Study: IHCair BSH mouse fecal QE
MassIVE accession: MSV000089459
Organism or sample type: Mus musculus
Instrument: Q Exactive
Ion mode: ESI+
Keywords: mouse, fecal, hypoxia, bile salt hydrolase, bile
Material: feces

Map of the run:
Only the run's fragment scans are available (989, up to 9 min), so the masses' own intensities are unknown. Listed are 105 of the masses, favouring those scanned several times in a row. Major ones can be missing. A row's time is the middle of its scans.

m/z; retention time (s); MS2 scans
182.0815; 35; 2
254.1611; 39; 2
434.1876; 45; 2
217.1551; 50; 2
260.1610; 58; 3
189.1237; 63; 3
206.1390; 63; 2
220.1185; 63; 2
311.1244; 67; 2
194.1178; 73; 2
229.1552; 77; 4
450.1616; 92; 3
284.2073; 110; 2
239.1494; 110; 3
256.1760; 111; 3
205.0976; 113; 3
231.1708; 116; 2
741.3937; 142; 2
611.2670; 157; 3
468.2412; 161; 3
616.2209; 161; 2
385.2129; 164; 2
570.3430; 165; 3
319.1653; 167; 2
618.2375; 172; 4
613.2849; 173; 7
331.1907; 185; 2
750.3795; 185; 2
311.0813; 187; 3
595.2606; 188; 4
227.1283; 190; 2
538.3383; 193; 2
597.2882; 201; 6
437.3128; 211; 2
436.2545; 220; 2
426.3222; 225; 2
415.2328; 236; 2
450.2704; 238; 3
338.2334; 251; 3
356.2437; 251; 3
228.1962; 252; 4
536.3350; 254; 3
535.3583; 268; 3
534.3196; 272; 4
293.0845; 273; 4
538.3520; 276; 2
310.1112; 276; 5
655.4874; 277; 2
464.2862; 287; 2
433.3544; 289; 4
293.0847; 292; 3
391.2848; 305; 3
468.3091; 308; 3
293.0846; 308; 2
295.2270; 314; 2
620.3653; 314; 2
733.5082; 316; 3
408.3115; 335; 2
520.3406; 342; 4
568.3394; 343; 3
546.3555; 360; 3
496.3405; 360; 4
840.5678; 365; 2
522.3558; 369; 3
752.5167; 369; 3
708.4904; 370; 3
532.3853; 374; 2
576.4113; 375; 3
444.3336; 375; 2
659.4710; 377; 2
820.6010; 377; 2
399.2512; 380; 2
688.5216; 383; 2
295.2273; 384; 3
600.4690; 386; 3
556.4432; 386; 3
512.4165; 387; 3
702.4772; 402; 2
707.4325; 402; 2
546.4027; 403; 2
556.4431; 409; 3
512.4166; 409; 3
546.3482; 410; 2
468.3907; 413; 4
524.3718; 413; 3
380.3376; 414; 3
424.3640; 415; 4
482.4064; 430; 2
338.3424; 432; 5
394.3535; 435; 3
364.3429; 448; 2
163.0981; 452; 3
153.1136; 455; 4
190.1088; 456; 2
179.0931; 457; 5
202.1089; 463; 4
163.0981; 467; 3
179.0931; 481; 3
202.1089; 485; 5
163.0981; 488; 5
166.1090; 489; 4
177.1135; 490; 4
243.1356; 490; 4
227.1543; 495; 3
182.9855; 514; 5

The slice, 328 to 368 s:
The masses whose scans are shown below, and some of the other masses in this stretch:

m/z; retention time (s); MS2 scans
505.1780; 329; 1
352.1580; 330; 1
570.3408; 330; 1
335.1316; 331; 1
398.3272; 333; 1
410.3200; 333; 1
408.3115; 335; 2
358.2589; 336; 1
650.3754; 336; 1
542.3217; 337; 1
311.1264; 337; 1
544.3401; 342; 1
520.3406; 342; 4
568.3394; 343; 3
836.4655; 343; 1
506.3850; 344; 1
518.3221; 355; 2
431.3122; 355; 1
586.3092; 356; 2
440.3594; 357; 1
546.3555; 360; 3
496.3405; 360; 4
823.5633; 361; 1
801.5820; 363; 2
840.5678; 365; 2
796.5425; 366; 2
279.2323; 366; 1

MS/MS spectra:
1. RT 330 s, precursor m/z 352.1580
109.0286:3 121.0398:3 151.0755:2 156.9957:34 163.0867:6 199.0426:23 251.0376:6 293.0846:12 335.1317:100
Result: Best ion formula, uncertain: C18H26NO4S+.
Annotated peaks:
335.1317: C18H23O4S+ (loss of NH3)
293.0846: C15H17O4S+ (loss of C3H9N)
251.0376: C12H11O4S+
199.0426: C9H11O3S+
156.9957: C6H5O3S+

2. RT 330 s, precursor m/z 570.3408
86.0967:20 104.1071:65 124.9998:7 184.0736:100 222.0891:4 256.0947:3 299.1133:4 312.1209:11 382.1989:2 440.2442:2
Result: By mass alone: 104.1071 C5H14NO+, 86.0967 C5H12N+. Often a marker: 104.1071 (choline); isomers are possible. Candidate ion formulas, none certain: C31H49NNaO7+ 0.49.

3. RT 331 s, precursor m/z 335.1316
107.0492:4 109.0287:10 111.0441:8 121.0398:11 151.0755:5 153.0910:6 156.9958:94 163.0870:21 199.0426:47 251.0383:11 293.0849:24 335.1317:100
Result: Ion C18H23O4S+, likely [M+H]+ of C18H22O4S; structure open. Likely class: Benzene and substituted derivatives.
Ranked candidates for C18H22O4S [M+H]+:
1-propoxy-4-(4-propoxyphenyl)sulfonylbenzene, CCCOc1ccc(S(=O)(=O)c2ccc(OCCC)cc2)cc1 (20%)
CC(C)c1cc(S(=O)(=O)c2ccc(O)c(C(C)C)c2)ccc1O (4%)
none of these (76%)
Annotated peaks:
335.1317: C18H23O4S+ precursor
293.0849: C15H17O4S+ (loss of C3H6)
251.0383: C12H11O4S+ (loss of C6H12)
199.0426: C9H11O3S+
156.9958: C6H5O3S+
153.0910: C9H13O2+
151.0755: C9H11O2+
111.0441: C6H7O2+
109.0287: C6H5O2+
107.0492: C7H7O+

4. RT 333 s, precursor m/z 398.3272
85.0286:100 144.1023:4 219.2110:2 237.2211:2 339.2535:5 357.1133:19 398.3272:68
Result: Ion C23H44NO4+, likely [M]+ of C23H44NO4; structure open. Likely class: Fatty Acyls.
Annotated peaks:
398.3272: C23H44NO4+ precursor
339.2535: C20H35O4+ (loss of C3H9N)
85.0286: C4H5O2+

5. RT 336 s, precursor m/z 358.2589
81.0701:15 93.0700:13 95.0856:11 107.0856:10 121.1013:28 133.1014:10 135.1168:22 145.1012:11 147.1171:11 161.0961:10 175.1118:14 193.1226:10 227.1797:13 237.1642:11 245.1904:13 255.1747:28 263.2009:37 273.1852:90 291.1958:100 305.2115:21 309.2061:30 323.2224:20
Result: Ion C19H36NO5+, likely [M+NH4]+ of C19H32O5; structure open.
Annotated peaks:
323.2224: C19H31O4+ (loss of H2O + NH3)
309.2061: C18H29O4+
305.2115: C19H29O3+ (loss of 2 H2O + NH3)
291.1958: C18H27O3+
273.1852: C18H25O2+
263.2009: C17H27O2+
255.1747: C18H23O+
245.1904: C17H25O+
227.1797: C17H23+
193.1226: C12H17O2+
175.1118: C12H15O+
161.0961: C11H13O+
147.1171: C11H15+
145.1012: C11H13+
135.1168: C10H15+
133.1014: C10H13+
121.1013: C9H13+
107.0856: C8H11+
95.0856: C7H11+
93.0700: C7H9+
81.0701: C6H9+

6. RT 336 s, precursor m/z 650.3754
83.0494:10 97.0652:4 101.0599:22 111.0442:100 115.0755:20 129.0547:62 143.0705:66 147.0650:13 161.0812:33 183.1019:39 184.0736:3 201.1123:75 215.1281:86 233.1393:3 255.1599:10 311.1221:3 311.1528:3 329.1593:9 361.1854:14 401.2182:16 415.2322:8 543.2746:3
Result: Ion C31H56NO13+, likely [M+NH4]+ of C31H52O13; structure open.
Annotated peaks:
415.2322: C21H35O8+
401.2182: C20H33O8+
361.1854: C17H29O8+
329.1593: C16H25O7+
255.1599: C14H23O4+
215.1281: C11H19O4+
201.1123: C10H17O4+
183.1019: C10H15O3+
161.0812: C7H13O4+
147.0650: C6H11O4+
143.0705: C7H11O3+
129.0547: C6H9O3+
115.0755: C6H11O2+
111.0442: C6H7O2+
101.0599: C5H9O2+
97.0652: C6H9O+
83.0494: C5H7O+

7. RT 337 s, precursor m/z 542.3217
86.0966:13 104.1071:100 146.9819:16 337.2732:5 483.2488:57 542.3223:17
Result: Ion C26H50NNaO7P+, likely [M+Na]+ of C26H50NO7P; structure open. Likely class: Glycerophospholipids.
Annotated peaks:
542.3223: C26H50NNaO7P+ precursor
483.2488: C23H41NaO7P+ (loss of C3H9N)
146.9819: C2H5NaO4P+
104.1071: C5H14NO+
86.0966: C5H12N+

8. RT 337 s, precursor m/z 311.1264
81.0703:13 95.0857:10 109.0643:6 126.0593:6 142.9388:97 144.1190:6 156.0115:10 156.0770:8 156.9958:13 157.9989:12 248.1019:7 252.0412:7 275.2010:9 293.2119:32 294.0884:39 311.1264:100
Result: By mass alone: 156.0770 C6H10N3O2+, 95.0857 C7H11+, 81.0703 C6H9+.

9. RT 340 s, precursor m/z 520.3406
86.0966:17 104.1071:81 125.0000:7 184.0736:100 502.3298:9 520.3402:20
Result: LPC 18:2, C26H50NO7P, [M+H]+; lysophosphatidylcholine by its class-specific fragments.
Annotated peaks:
520.3402: C26H51NO7P+ precursor
502.3298: C26H49NO6P+ (loss of H2O)
184.0736: C5H15NO4P+
125.0000: C2H6O4P+
104.1071: C5H14NO+
86.0966: C5H12N+

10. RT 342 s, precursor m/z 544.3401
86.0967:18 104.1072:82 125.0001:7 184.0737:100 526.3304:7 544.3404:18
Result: Level 3: LPC 20:4 | C28H50NO7P | [M+H]+. Double-bond position and branching are not determined.
Annotated peaks:
544.3404: C28H51NO7P+ precursor
526.3304: C28H49NO6P+ (loss of H2O)
184.0737: C5H15NO4P+
125.0001: C2H6O4P+
104.1072: C5H14NO+
86.0967: C5H12N+

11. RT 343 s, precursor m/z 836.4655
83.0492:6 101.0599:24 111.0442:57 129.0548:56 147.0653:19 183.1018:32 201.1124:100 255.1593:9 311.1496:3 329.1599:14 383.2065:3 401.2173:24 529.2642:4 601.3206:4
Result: Ion C40H70NO17+, likely [M+NH4]+ of C40H66O17; structure open.
Ranked candidates for C40H66O17 [M+NH4]+:
O=C(O)CCCCC(=O)OCCCCOC(=O)CCCCC(=O)OCCCCOC(=O)CCCCC(=O)OCCCCOC(=O)CCCCC(=O)OCCCCO (in silico) (20%)
none of these (80%)
Annotated peaks:
601.3206: C30H49O12+
529.2642: C26H41O11+
401.2173: C20H33O8+
329.1599: C16H25O7+
255.1593: C14H23O4+
201.1124: C10H17O4+
183.1018: C10H15O3+
147.0653: C6H11O4+
129.0548: C6H9O3+
111.0442: C6H7O2+
101.0599: C5H9O2+
83.0492: C5H7O+

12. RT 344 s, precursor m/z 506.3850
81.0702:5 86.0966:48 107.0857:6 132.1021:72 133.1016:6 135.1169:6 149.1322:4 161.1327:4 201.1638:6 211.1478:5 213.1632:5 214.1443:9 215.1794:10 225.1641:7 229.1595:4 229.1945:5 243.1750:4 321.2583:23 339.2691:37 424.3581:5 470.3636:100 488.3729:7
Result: Ion C30H52NO5+, likely [M+H]+ of C30H51NO5; structure open. Likely class: Steroids and steroid derivatives.
Ranked candidates for C30H51NO5 [M+H]+:
leucinodeoxycholic acid, CC(C)CC(NC(=O)CCC(C)C1CCC2C3CCC4CC(O)CCC4(C)C3CC(O)C12C)C(=O)O (49%)
Ile-DCA, CCC(C)C(NC(=O)CCC(C)C1CCC2C3CCC4CC(O)CCC4(C)C3CC(O)C12C)C(=O)O (11%)
Leucine conjugated chenodeoxycholic acid, CC(C)CC(NC(=O)CCC(C)C1CCC2C3C(O)CC4CC(O)CCC4(C)C3CCC12C)C(=O)O (3%)
none of these (37%)
Annotated peaks:
488.3729: C30H50NO4+ (loss of H2O)
470.3636: C30H48NO3+ (loss of 2 H2O)
424.3581: C29H46NO+
243.1750: C17H23O+
229.1945: C17H25+
229.1595: C16H21O+
225.1641: C17H21+
215.1794: C16H23+
214.1443: C11H20NO3+
213.1632: C16H21+
211.1478: C16H19+
201.1638: C15H21+
161.1327: C12H17+
149.1322: C11H17+
135.1169: C10H15+
133.1016: C10H13+
132.1021: C6H14NO2+
107.0857: C8H11+
86.0966: C5H12N+
81.0702: C6H9+

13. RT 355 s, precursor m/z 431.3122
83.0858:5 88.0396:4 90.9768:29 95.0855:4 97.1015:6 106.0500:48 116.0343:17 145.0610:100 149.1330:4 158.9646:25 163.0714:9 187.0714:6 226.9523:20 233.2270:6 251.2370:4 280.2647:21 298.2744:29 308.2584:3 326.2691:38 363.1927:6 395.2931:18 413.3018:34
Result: Ion C22H43N2O6+, likely [M+H]+ of C22H42N2O6; structure open. Likely class: Carboxylic acids and derivatives.
Annotated peaks:
413.3018: C22H41N2O5+ (loss of H2O)
326.2691: C19H36NO3+
298.2744: C18H36NO2+
280.2647: C18H34NO+
233.2270: C17H29+
187.0714: C7H11N2O4+
163.0714: C5H11N2O4+
145.0610: C5H9N2O3+
116.0343: C4H6NO3+
106.0500: C3H8NO3+
97.1015: C7H13+
95.0855: C7H11+
88.0396: C3H6NO2+
83.0858: C6H11+

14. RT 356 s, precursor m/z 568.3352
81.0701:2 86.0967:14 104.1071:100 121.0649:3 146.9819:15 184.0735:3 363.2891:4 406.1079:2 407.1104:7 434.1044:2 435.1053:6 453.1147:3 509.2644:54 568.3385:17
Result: Ion C28H52NNaO7P+, likely [M+Na]+ of C28H52NO7P; structure open. Likely class: Glycerophospholipids.
Annotated peaks:
568.3385: C28H52NNaO7P+ precursor
509.2644: C25H43NaO7P+ (loss of C3H9N)
146.9819: C2H5NaO4P+
104.1071: C5H14NO+
86.0967: C5H12N+

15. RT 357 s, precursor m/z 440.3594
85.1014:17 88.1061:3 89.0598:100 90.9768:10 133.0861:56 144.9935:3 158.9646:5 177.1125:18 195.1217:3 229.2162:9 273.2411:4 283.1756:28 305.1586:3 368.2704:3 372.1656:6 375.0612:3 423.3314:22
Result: Ion C22H50NO7+, likely [M+NH4]+ of C22H46O7; structure open. Likely class: Organooxygen compounds.
Ranked candidates for C22H46O7 [M+NH4]+:
CCCCCCCCCCOCCOCCOCCOCCOCCOCCO (45%)
CC(C)CCCCCCCOCCOCCOCCOCCOCCOCCO (6%)
none of these (49%)
Annotated peaks:
423.3314: C22H47O7+ (loss of NH3)
283.1756: C12H27O7+
229.2162: C14H29O2+
177.1125: C8H17O4+
133.0861: C6H13O3+
89.0598: C4H9O2+
85.1014: C6H13+

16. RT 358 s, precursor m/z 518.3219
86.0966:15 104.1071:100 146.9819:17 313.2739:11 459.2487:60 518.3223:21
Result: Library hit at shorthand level: LPC 16:0 | C24H50NO7P | [M+Na]+. Class: lysophosphatidylcholine.
Annotated peaks:
518.3223: C24H50NNaO7P+ precursor
459.2487: C21H41NaO7P+ (loss of C3H9N)
313.2739: C19H37O3+
146.9819: C2H5NaO4P+
104.1071: C5H14NO+
86.0966: C5H12N+

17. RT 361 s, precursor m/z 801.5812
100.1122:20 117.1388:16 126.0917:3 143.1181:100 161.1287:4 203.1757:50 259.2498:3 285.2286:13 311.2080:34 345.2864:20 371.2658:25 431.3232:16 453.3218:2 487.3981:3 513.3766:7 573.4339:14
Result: By mass alone: 143.1181 C7H15N2O+, 117.1388 C6H17N2+, 100.1122 C6H14N+.

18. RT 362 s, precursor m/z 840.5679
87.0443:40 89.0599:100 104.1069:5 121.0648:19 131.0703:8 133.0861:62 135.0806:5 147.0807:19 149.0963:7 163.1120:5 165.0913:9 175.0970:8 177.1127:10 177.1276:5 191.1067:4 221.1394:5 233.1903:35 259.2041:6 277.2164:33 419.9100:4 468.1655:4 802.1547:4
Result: Ion C42H82NO15+, likely [M+NH4]+ of C42H78O15; structure open.
Annotated peaks:
277.2164: C18H29O2+
233.1903: C16H25O+
221.1394: C10H21O5+
191.1067: C12H15O2+
177.1276: C12H17O+
177.1127: C8H17O4+
175.0970: C8H15O4+
165.0913: C10H13O2+
163.1120: C11H15O+
149.0963: C10H13O+
147.0807: C10H11O+
135.0806: C9H11O+
133.0861: C6H13O3+
131.0703: C6H11O3+
121.0648: C8H9O+
89.0599: C4H9O2+
87.0443: C4H7O2+

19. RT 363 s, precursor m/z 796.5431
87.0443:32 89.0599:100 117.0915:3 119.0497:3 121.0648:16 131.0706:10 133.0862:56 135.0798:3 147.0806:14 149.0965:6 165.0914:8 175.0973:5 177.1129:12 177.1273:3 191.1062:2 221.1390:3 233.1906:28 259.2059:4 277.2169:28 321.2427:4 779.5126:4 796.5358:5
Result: Ion C40H78NO14+, likely [M+NH4]+ of C40H74O14; structure open. Likely class: Benzene and substituted derivatives.
Ranked candidates for C40H74O14 [M+NH4]+:
Triton X-100.13, CC(C)(C)CC(C)(C)c1ccc(OCCOCCOCCOCCOCCOCCOCCOCCOCCOCCOCCOCCOCCO)cc1 (48%)
CCCCCCCCc1ccc(OCCOCCOCCOCCOCCOCCOCCOCCOCCOCCOCCOCCOCCO)cc1 (15%)
none of these (37%)
Annotated peaks:
796.5358: C40H78NO14+ precursor
321.2427: C20H33O3+
277.2169: C18H29O2+
259.2059: C18H27O+
233.1906: C16H25O+
177.1129: C8H17O4+
175.0973: C8H15O4+
165.0914: C10H13O2+
149.0965: C10H13O+
147.0806: C10H11O+
133.0862: C6H13O3+
131.0706: C6H11O3+
121.0648: C8H9O+
89.0599: C4H9O2+
87.0443: C4H7O2+

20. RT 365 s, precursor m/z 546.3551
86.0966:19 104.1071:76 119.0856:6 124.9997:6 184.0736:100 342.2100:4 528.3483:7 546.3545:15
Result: Level 3: LPC 20:3 | C28H52NO7P | [M+H]+. Double-bond position and branching are not determined.
Annotated peaks:
546.3545: C28H53NO7P+ precursor
184.0736: C5H15NO4P+
124.9997: C2H6O4P+
119.0856: C9H11+
104.1071: C5H14NO+
86.0966: C5H12N+

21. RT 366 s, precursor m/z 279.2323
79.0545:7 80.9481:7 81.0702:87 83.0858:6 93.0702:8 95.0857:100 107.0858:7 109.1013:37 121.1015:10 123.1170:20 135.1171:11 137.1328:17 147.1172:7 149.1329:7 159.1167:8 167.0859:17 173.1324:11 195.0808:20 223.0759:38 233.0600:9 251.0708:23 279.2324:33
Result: Ion formula C18H31O2+; adduct and structure open.
Annotated peaks:
279.2324: C18H31O2+ precursor
149.1329: C11H17+
147.1172: C11H15+
137.1328: C10H17+
135.1171: C10H15+
123.1170: C9H15+
121.1015: C9H13+
109.1013: C8H13+
107.0858: C8H11+
95.0857: C7H11+
93.0702: C7H9+
83.0858: C6H11+
81.0702: C6H9+
79.0545: C6H7+

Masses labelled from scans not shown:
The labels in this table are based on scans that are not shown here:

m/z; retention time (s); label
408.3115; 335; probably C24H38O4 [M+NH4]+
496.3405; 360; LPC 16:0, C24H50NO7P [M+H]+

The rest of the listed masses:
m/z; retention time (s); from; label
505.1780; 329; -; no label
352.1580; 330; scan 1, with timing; probably [M+NH4]+ of the molecule that gives 335.1316 (C18H22O4S)
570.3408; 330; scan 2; no label
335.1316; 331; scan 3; probably C18H22O4S [M+H]+
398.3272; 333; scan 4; probably C23H44NO4 [M]+
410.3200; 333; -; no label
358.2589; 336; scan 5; probably C19H32O5 [M+NH4]+
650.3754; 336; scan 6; probably C31H52O13 [M+NH4]+
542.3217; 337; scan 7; probably C26H50NO7P [M+Na]+
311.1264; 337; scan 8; no label
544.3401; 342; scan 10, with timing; LPC 20:4, C28H50NO7P [M+H]+, though it may just be [M+K]+ of the molecule that gives 506.3850 (C30H51NO5)
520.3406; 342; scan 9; LPC 18:2, C26H50NO7P [M+H]+
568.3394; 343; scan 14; probably C28H52NO7P [M+Na]+
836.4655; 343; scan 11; probably C40H66O17 [M+NH4]+
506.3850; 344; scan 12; probably C30H51NO5 [M+H]+
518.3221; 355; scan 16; putatively LPC 16:0, C24H50NO7P [M+Na]+
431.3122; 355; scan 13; probably C22H42N2O6 [M+H]+
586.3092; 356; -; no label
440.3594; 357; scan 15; probably C22H46O7 [M+NH4]+
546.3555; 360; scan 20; LPC 20:3, C28H52NO7P [M+H]+
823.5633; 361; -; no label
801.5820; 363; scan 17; no label
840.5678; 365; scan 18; probably C42H78O15 [M+NH4]+, in a PEG-type series, so probably a contaminant
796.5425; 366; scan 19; probably C40H74O14 [M+NH4]+, in a PEG-type series, so probably a contaminant
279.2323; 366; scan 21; C18H31O2+

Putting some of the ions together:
- At 331 s, 2 masses probably come from one molecule, C18H22O4S: 335.1316 [M+H]+ and 352.1580 [M+NH4]+.